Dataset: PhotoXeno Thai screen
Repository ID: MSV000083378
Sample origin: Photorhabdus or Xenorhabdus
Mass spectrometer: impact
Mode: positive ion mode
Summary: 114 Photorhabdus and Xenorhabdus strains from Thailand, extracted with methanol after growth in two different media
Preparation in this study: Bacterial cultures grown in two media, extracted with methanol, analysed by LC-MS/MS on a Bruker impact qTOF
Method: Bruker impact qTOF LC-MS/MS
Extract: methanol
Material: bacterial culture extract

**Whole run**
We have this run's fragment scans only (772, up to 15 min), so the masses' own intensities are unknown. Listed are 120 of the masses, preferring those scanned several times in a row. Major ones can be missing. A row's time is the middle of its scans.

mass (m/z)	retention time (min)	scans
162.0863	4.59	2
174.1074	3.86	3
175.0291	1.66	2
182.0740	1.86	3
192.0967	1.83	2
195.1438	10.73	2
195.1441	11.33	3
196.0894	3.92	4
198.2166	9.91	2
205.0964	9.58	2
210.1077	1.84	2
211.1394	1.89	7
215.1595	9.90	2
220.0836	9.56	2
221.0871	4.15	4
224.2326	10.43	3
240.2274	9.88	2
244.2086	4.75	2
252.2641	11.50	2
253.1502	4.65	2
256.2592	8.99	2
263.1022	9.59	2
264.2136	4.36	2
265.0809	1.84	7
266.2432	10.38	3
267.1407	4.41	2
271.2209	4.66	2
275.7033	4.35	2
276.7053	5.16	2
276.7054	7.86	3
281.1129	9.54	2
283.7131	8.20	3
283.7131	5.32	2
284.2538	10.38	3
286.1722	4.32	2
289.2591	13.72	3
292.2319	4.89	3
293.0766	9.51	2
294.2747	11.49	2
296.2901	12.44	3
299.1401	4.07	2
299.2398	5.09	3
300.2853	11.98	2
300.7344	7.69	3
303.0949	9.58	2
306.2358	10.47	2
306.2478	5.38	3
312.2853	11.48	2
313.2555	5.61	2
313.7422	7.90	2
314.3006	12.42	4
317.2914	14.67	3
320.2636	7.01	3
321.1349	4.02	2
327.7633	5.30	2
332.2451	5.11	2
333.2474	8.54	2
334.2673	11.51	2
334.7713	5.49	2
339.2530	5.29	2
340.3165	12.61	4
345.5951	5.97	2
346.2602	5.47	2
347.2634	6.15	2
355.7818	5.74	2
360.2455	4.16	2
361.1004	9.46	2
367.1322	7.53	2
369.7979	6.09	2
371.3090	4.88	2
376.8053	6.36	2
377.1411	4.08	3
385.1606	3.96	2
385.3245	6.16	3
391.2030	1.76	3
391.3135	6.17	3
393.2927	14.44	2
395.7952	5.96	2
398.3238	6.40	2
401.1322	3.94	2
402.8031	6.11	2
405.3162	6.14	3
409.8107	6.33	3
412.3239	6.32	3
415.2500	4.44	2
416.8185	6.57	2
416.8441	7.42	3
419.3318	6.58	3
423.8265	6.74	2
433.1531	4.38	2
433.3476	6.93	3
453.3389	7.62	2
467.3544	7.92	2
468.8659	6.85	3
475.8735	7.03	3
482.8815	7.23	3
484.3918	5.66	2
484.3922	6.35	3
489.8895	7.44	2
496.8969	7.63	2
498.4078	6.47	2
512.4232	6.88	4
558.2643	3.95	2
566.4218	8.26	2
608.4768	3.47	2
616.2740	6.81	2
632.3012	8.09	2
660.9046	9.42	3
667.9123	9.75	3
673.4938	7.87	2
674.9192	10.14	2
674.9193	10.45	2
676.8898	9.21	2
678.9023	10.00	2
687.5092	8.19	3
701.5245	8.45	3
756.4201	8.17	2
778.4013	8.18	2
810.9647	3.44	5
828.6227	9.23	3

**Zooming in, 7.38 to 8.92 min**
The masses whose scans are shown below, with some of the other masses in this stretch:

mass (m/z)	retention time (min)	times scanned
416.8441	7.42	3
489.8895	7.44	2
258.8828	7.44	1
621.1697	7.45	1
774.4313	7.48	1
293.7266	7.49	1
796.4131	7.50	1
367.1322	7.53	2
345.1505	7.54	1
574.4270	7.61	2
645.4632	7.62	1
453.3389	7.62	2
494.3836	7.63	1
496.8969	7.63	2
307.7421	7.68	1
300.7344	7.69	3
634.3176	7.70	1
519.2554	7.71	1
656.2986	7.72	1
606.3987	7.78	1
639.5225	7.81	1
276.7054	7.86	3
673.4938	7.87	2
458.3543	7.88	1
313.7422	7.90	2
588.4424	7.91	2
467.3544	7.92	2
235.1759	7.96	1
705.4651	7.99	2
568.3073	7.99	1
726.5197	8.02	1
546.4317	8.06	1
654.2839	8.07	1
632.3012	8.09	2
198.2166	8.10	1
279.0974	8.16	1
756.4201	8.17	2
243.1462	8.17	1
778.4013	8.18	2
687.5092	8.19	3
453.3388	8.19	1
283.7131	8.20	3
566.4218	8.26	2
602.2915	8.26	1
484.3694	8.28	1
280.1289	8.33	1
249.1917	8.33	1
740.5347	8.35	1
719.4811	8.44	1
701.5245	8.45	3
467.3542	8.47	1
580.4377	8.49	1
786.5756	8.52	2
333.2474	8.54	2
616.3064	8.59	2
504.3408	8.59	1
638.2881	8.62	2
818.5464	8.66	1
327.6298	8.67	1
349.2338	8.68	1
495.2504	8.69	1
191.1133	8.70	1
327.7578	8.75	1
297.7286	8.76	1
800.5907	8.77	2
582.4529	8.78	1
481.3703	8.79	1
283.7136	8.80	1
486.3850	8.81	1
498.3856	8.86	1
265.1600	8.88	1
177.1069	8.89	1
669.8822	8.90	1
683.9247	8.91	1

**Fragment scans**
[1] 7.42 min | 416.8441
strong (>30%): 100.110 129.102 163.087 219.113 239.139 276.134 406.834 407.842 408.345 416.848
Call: Small ions: 100.110 C6H14N+. No confident formula. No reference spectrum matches.

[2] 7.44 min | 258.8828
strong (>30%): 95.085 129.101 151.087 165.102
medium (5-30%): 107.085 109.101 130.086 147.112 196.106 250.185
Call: No confident formula. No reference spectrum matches.

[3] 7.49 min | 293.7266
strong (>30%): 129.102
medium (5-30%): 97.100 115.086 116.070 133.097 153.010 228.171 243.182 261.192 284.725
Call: No confident formula. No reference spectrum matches.

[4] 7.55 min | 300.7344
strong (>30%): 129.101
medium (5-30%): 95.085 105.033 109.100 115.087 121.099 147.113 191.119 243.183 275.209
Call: No confident formula. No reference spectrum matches.

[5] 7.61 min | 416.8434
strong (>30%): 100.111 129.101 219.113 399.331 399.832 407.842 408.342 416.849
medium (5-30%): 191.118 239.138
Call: Small ions: 100.111 C6H14N+. No confident formula. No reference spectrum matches.

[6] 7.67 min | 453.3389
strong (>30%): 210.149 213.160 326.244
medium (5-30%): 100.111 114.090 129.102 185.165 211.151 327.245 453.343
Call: Tentative composition C24H45N4O4+. (p = 0.55).
Assigned peaks:
  453.343 = precursor
  213.160 = C11H21N2O2+
  210.149 = C12H20NO2+
  185.165 = C10H21N2O+
  114.090 = C6H12NO+
  100.111 = C6H14N+

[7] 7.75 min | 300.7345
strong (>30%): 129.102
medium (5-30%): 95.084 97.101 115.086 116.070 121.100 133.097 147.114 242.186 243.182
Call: Small ions: 97.101 C7H13+. No confident formula. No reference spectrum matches.

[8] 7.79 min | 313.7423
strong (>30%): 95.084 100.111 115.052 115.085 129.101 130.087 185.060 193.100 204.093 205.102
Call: Small ions: 100.111 C6H14N+. No confident formula. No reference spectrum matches.

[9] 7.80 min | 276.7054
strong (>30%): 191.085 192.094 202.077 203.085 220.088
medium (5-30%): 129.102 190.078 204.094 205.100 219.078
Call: No confident formula. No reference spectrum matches.

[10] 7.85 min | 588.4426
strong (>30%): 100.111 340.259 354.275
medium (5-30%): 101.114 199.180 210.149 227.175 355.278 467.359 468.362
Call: [M+H]+ of C33H57N5O4; a weak lead is CNC(C(=O)N(C)C(CC(C)C)C(=O)N(C)C(C(=O)N(C)C(C(=O)NCCc1ccccc1)C(C)C)C(C)C)C(C)C or something close to it. (p = 0.51). Class: Carboxylic acids and derivatives.
Assigned peaks:
  227.175 = C12H23N2O2+
  210.149 = C12H20NO2+
  199.180 = C11H23N2O+
  100.111 = C6H14N+

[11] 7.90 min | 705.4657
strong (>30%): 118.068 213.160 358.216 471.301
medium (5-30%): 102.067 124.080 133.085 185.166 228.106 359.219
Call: Likely formula C37H64N6O5S ([M+H]+, ion C37H65N6O5S+). (p = 0.77).
Assigned peaks:
  213.160 = C11H21N2O2+
  185.166 = C10H21N2O+
  118.068 = C5H12NS+
  102.067 = C3H8N3O+

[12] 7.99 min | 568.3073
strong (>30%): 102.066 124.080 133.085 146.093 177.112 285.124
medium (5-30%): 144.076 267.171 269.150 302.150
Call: No confident formula. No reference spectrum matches.

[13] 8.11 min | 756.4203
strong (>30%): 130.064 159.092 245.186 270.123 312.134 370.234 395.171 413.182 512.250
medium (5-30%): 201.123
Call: [M+H]+ of C38H57N7O9; a weak lead is CCC(C)C1NC(=O)C(C(C)C)NC(=O)C(C(C)O)NC(=O)C(Cc2c[nH]c3ccccc23)NC(=O)C(NC(C)=O)C(C)OC(=O)C(CC(C)C)NC1=O or something close to it. (p = 0.52). Class: Peptidomimetics.
Assigned peaks:
  512.250 = C26H34N5O6+
  201.123 = C9H17N2O3+
  159.092 = C10H11N2+
  130.064 = C9H8N+
Candidates for C38H57N7O9 [M+H]+, with the chance of each:
  CCC(C)C1NC(=O)C(C(C)C)NC(=O)C(C(C)O)NC(=O)C(Cc2c[nH]c3ccccc23)NC(=O)C(NC(C)=O)C(C)OC(=O)C(CC(C)C)NC1=O 0.38
  not listed 0.62

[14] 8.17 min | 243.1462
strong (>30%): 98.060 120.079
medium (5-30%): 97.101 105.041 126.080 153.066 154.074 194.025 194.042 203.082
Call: Tentative composition C15H19N2O+. This scan alone may not settle the call. (p = 0.63).
Assigned peaks:
  120.079 = C8H10N+ (C7H9NO lost)
  98.060 = C5H8NO+ (C10H11N lost)
  97.101 = C7H13+ (C8H6N2O lost)

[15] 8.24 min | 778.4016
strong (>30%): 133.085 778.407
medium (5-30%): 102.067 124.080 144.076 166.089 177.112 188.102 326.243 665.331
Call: Elutes with scan 13, and together they fit one molecule, C38H57N7O9, as [M+H]+ there and [M+Na]+ here. [M+Na]+ of C38H57N7O9; a weak lead is CCC(C)C1NC(=O)C(C(C)C)NC(=O)C(C(C)O)NC(=O)C(Cc2c[nH]c3ccccc23)NC(=O)C(NC(C)=O)C(C)OC(=O)C(CC(C)C)NC1=O or something close to it. This ion alone may not settle the call. (p = 0.51).
Assigned peaks:
  778.407 = precursor
  102.067 = C3H8N3O+

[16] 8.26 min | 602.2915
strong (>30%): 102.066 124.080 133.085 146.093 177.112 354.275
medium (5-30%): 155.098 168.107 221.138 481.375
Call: Likely formula C33H39N5O6 ([M+H]+, ion C33H40N5O6+). This scan alone may not settle the call. (p = 0.71).
Assigned peaks:
  102.066 = C3H8N3O+

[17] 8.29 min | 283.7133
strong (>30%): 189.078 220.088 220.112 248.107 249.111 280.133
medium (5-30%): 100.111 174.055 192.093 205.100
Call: No confident formula. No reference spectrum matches.

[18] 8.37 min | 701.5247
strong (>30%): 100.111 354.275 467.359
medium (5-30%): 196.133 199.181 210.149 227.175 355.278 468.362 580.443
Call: [M+H]+ of C39H68N6O5; probably Rhabdopeptide 700.5, CNC(C(=O)N(C)C(CC(C)C)C(=O)N(C)C(C(=O)N(C)C(C(=O)N(C)C(C(=O)NCCc1ccccc1)C(C)C)C(C)C)C(C)C)C(C)C or a near isomer. (p = 0.75). Class: Carboxylic acids and derivatives.
Assigned peaks:
  210.149 = C12H20NO2+
  199.181 = C11H23N2O+
  196.133 = C11H18NO2+
  100.111 = C6H14N+

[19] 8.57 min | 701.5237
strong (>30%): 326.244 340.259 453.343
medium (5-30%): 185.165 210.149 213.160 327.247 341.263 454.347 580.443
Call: [M+H]+ of C39H68N6O5; probably Rhabdopeptide 700.5, CNC(C(=O)N(C)C(CC(C)C)C(=O)N(C)C(C(=O)N(C)C(C(=O)N(C)C(C(=O)NCCc1ccccc1)C(C)C)C(C)C)C(C)C)C(C)C or a near isomer. (p = 0.72). Class: Carboxylic acids and derivatives.
Assigned peaks:
  213.160 = C11H21N2O2+
  210.149 = C12H20NO2+
  185.165 = C10H21N2O+

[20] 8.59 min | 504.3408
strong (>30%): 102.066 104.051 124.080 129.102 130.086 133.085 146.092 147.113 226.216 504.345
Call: Likely formula C25H49N3O5S ([M+H]+, ion C25H50N3O5S+). (p = 0.90). Class: Polypeptides. This scan alone may not settle the call.
Assigned peaks:
  504.345 = precursor
  226.216 = C14H28NO+
  147.113 = C6H15N2O2+
  146.092 = C5H12N3O2+
  130.086 = C6H12NO2+
  104.051 = C4H10NS+
  102.066 = C3H8N3O+
Candidates for C25H49N3O5S [M+H]+, with the chance of each:
  CCCCCCCCCCCC(O)CC(=O)NC(CCSC)C(=O)NC(CCCCN)C(=O)O (in silico) 0.17
  not listed 0.83

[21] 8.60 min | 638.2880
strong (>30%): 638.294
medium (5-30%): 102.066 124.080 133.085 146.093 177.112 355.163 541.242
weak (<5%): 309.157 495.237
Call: Tentative composition C34H41N5NaO6+. (p = 0.59).
Assigned peaks:
  638.294 = precursor
  102.066 = C3H8N3O+

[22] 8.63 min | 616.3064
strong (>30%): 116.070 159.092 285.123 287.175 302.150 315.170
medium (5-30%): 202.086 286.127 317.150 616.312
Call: Likely formula C34H41N5O6 ([M+H]+, ion C34H42N5O6+). (p = 0.83). Class: Peptidomimetics.
Assigned peaks:
  616.312 = precursor
  202.086 = C12H12NO2+
  159.092 = C10H11N2+
  116.070 = C5H10NO2+

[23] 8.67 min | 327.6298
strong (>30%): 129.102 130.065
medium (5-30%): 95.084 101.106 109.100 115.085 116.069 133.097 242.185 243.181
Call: Small ions: 116.069 C5H10NO2+, 115.085 C5H11N2O+, 101.106 C5H13N2+. No confident formula. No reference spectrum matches.

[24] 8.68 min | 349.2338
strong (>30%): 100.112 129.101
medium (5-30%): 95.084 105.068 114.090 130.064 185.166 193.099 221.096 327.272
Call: Small ions: 100.112 C6H14N+. No confident formula. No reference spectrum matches.

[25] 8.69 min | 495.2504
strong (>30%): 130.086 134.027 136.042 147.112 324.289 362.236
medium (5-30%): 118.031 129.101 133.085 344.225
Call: No confident formula. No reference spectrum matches.

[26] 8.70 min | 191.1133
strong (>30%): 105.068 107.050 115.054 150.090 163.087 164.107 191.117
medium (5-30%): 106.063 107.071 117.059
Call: No confident formula. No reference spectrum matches.

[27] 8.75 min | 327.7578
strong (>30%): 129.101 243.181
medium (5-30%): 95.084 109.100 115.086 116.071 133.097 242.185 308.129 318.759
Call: Small ions: 116.071 C5H10NO2+, 115.086 C5H11N2O+. No confident formula. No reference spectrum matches.

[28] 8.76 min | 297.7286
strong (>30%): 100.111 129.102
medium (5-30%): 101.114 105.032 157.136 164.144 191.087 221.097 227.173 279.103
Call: No confident formula. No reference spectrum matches.

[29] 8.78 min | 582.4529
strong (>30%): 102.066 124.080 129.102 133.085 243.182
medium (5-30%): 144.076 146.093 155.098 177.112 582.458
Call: Likely formula C31H59N5O5 ([M+H]+, ion C31H60N5O5+). This scan alone may not settle the call. (p = 0.86).
Assigned peaks:
  582.458 = precursor
  144.076 = C5H10N3O2+
  102.066 = C3H8N3O+

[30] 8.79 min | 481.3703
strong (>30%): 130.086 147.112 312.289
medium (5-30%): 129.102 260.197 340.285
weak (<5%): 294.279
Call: Tentative composition C26H49N4O4+. (p = 0.54).
Assigned peaks:
  340.285 = C20H38NO3+ (C6H11N3O lost)
  312.289 = C19H38NO2+ (C7H11N3O2 lost)
  294.279 = C19H36NO+ (C7H13N3O3 lost)
  147.112 = C6H15N2O2+
  130.086 = C6H12NO2+

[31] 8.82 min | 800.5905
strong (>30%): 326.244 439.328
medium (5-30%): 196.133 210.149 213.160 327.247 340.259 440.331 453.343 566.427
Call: Likely formula C44H77N7O6 ([M+H]+, ion C44H78N7O6+). (p = 0.78). Class: Carboxylic acids and derivatives.
Assigned peaks:
  213.160 = C11H21N2O2+
  210.149 = C12H20NO2+
  196.133 = C11H18NO2+
Candidates for C44H77N7O6 [M+H]+, with the chance of each:
  CNC(C(=O)NC(C(=O)N(C)C(C(=O)N(C)C(C(=O)N(C)C(C(=O)N(C)C(CC(C)C)C(=O)NCCc1ccccc1)C(C)C)C(C)C)C(C)C)C(C)C)C(C)C (in silico) 0.12
  Rhabdopeptide 5, CNC(CC(C)C)C(=O)N(C)C(C(=O)NC(C(=O)N(C)C(C(=O)N(C)C(C(=O)N(C)C(C(=O)NCCc1ccccc1)C(C)C)C(C)C)C(C)C)C(C)C)C(C)C 0.06
  not listed 0.82

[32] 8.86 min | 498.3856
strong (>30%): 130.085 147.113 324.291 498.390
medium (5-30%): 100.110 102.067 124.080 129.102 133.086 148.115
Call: Likely formula C27H51N3O5 ([M+H]+, ion C27H52N3O5+). (p = 0.78).
Assigned peaks:
  498.390 = precursor
  324.291 = C20H38NO2+ (C7H14N2O3 lost)
  147.113 = C6H15N2O2+
  130.085 = C6H12NO2+
  100.110 = C6H14N+

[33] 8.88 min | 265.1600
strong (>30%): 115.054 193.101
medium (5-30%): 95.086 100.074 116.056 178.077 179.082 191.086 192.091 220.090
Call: Small ions: 95.086 C7H11+. No confident formula. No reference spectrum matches.

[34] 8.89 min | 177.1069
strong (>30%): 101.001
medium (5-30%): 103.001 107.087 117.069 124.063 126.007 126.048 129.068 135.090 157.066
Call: No confident formula. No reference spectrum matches.

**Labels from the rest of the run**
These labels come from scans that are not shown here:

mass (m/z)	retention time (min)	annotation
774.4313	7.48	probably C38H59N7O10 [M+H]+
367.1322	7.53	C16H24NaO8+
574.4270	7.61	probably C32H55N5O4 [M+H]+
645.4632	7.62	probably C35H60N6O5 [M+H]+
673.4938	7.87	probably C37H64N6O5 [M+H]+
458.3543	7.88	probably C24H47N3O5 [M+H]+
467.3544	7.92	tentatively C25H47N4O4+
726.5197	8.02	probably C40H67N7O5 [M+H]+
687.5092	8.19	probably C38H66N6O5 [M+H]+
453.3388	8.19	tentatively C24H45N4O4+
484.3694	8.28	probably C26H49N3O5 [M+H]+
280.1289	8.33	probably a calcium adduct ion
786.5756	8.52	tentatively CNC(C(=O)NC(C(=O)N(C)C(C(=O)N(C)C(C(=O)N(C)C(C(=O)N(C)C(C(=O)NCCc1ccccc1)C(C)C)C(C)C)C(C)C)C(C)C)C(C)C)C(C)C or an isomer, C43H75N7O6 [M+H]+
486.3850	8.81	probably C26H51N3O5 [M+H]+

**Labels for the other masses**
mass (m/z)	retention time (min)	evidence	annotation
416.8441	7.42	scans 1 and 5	unassigned
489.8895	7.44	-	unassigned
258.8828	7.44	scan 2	unassigned
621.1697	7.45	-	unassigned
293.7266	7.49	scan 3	unassigned
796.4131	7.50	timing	probably [M+Na]+ of the molecule that gives 774.4313 (C38H59N7O10)
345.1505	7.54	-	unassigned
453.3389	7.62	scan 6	tentatively C24H45N4O4+
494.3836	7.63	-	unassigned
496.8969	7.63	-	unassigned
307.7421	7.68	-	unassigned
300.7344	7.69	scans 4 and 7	unassigned
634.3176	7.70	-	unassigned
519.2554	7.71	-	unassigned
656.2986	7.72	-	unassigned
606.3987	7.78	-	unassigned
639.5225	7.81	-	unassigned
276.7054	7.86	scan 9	unassigned
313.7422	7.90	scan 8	unassigned
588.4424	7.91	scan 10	tentatively CNC(C(=O)N(C)C(CC(C)C)C(=O)N(C)C(C(=O)N(C)C(C(=O)NCCc1ccccc1)C(C)C)C(C)C)C(C)C or an isomer, C33H57N5O4 [M+H]+
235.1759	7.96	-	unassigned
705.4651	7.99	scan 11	probably C37H64N6O5S [M+H]+
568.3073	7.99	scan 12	unassigned
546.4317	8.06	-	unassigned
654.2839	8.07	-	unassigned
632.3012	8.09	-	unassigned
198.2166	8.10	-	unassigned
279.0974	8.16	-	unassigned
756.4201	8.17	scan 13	tentatively CCC(C)C1NC(=O)C(C(C)C)NC(=O)C(C(C)O)NC(=O)C(Cc2c[nH]c3ccccc23)NC(=O)C(NC(C)=O)C(C)OC(=O)C(CC(C)C)NC1=O or an isomer, C38H57N7O9 [M+H]+
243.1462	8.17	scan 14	tentatively C15H19N2O+
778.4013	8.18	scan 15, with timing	probably [M+Na]+ of the molecule that gives 756.4201 (C38H57N7O9)
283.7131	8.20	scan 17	unassigned
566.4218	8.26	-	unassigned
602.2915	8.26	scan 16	probably C33H39N5O6 [M+H]+
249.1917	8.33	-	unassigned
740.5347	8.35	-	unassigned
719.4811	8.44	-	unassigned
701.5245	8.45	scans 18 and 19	likely Rhabdopeptide 700.5 or an isomer, C39H68N6O5 [M+H]+
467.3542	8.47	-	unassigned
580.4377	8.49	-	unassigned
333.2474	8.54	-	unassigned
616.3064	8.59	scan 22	probably C34H41N5O6 [M+H]+
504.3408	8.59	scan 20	probably C25H49N3O5S [M+H]+
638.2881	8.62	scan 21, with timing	probably [M+Na]+ of the molecule that gives 616.3064 (C34H41N5O6)
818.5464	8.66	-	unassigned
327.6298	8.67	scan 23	unassigned
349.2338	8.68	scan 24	unassigned
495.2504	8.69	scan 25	unassigned
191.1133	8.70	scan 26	unassigned
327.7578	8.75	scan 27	unassigned
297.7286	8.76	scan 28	unassigned
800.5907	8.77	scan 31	probably C44H77N7O6 [M+H]+
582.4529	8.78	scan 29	probably C31H59N5O5 [M+H]+
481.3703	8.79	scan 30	tentatively C26H49N4O4+
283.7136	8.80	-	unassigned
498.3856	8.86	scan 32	probably C27H51N3O5 [M+H]+
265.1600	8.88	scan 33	unassigned
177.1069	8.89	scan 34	unassigned
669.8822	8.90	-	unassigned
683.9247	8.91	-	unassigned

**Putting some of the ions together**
- At 7.48 min, 2 masses probably come from one molecule, C38H59N7O10: 774.4313 [M+H]+ and 796.4131 [M+Na]+.
- At 8.17 min, 2 masses probably come from one molecule, tentatively CCC(C)C1NC(=O)C(C(C)C)NC(=O)C(C(C)O)NC(=O)C(Cc2c[nH]c3ccccc23)NC(=O)C(NC(C)=O)C(C)OC(=O)C(CC(C)C)NC1=O or an isomer (C38H57N7O9): 756.4201 [M+H]+ and 778.4013 [M+Na]+.
- At 8.59 min, 2 masses probably come from one molecule, C34H41N5O6: 616.3064 [M+H]+ and 638.2881 [M+Na]+.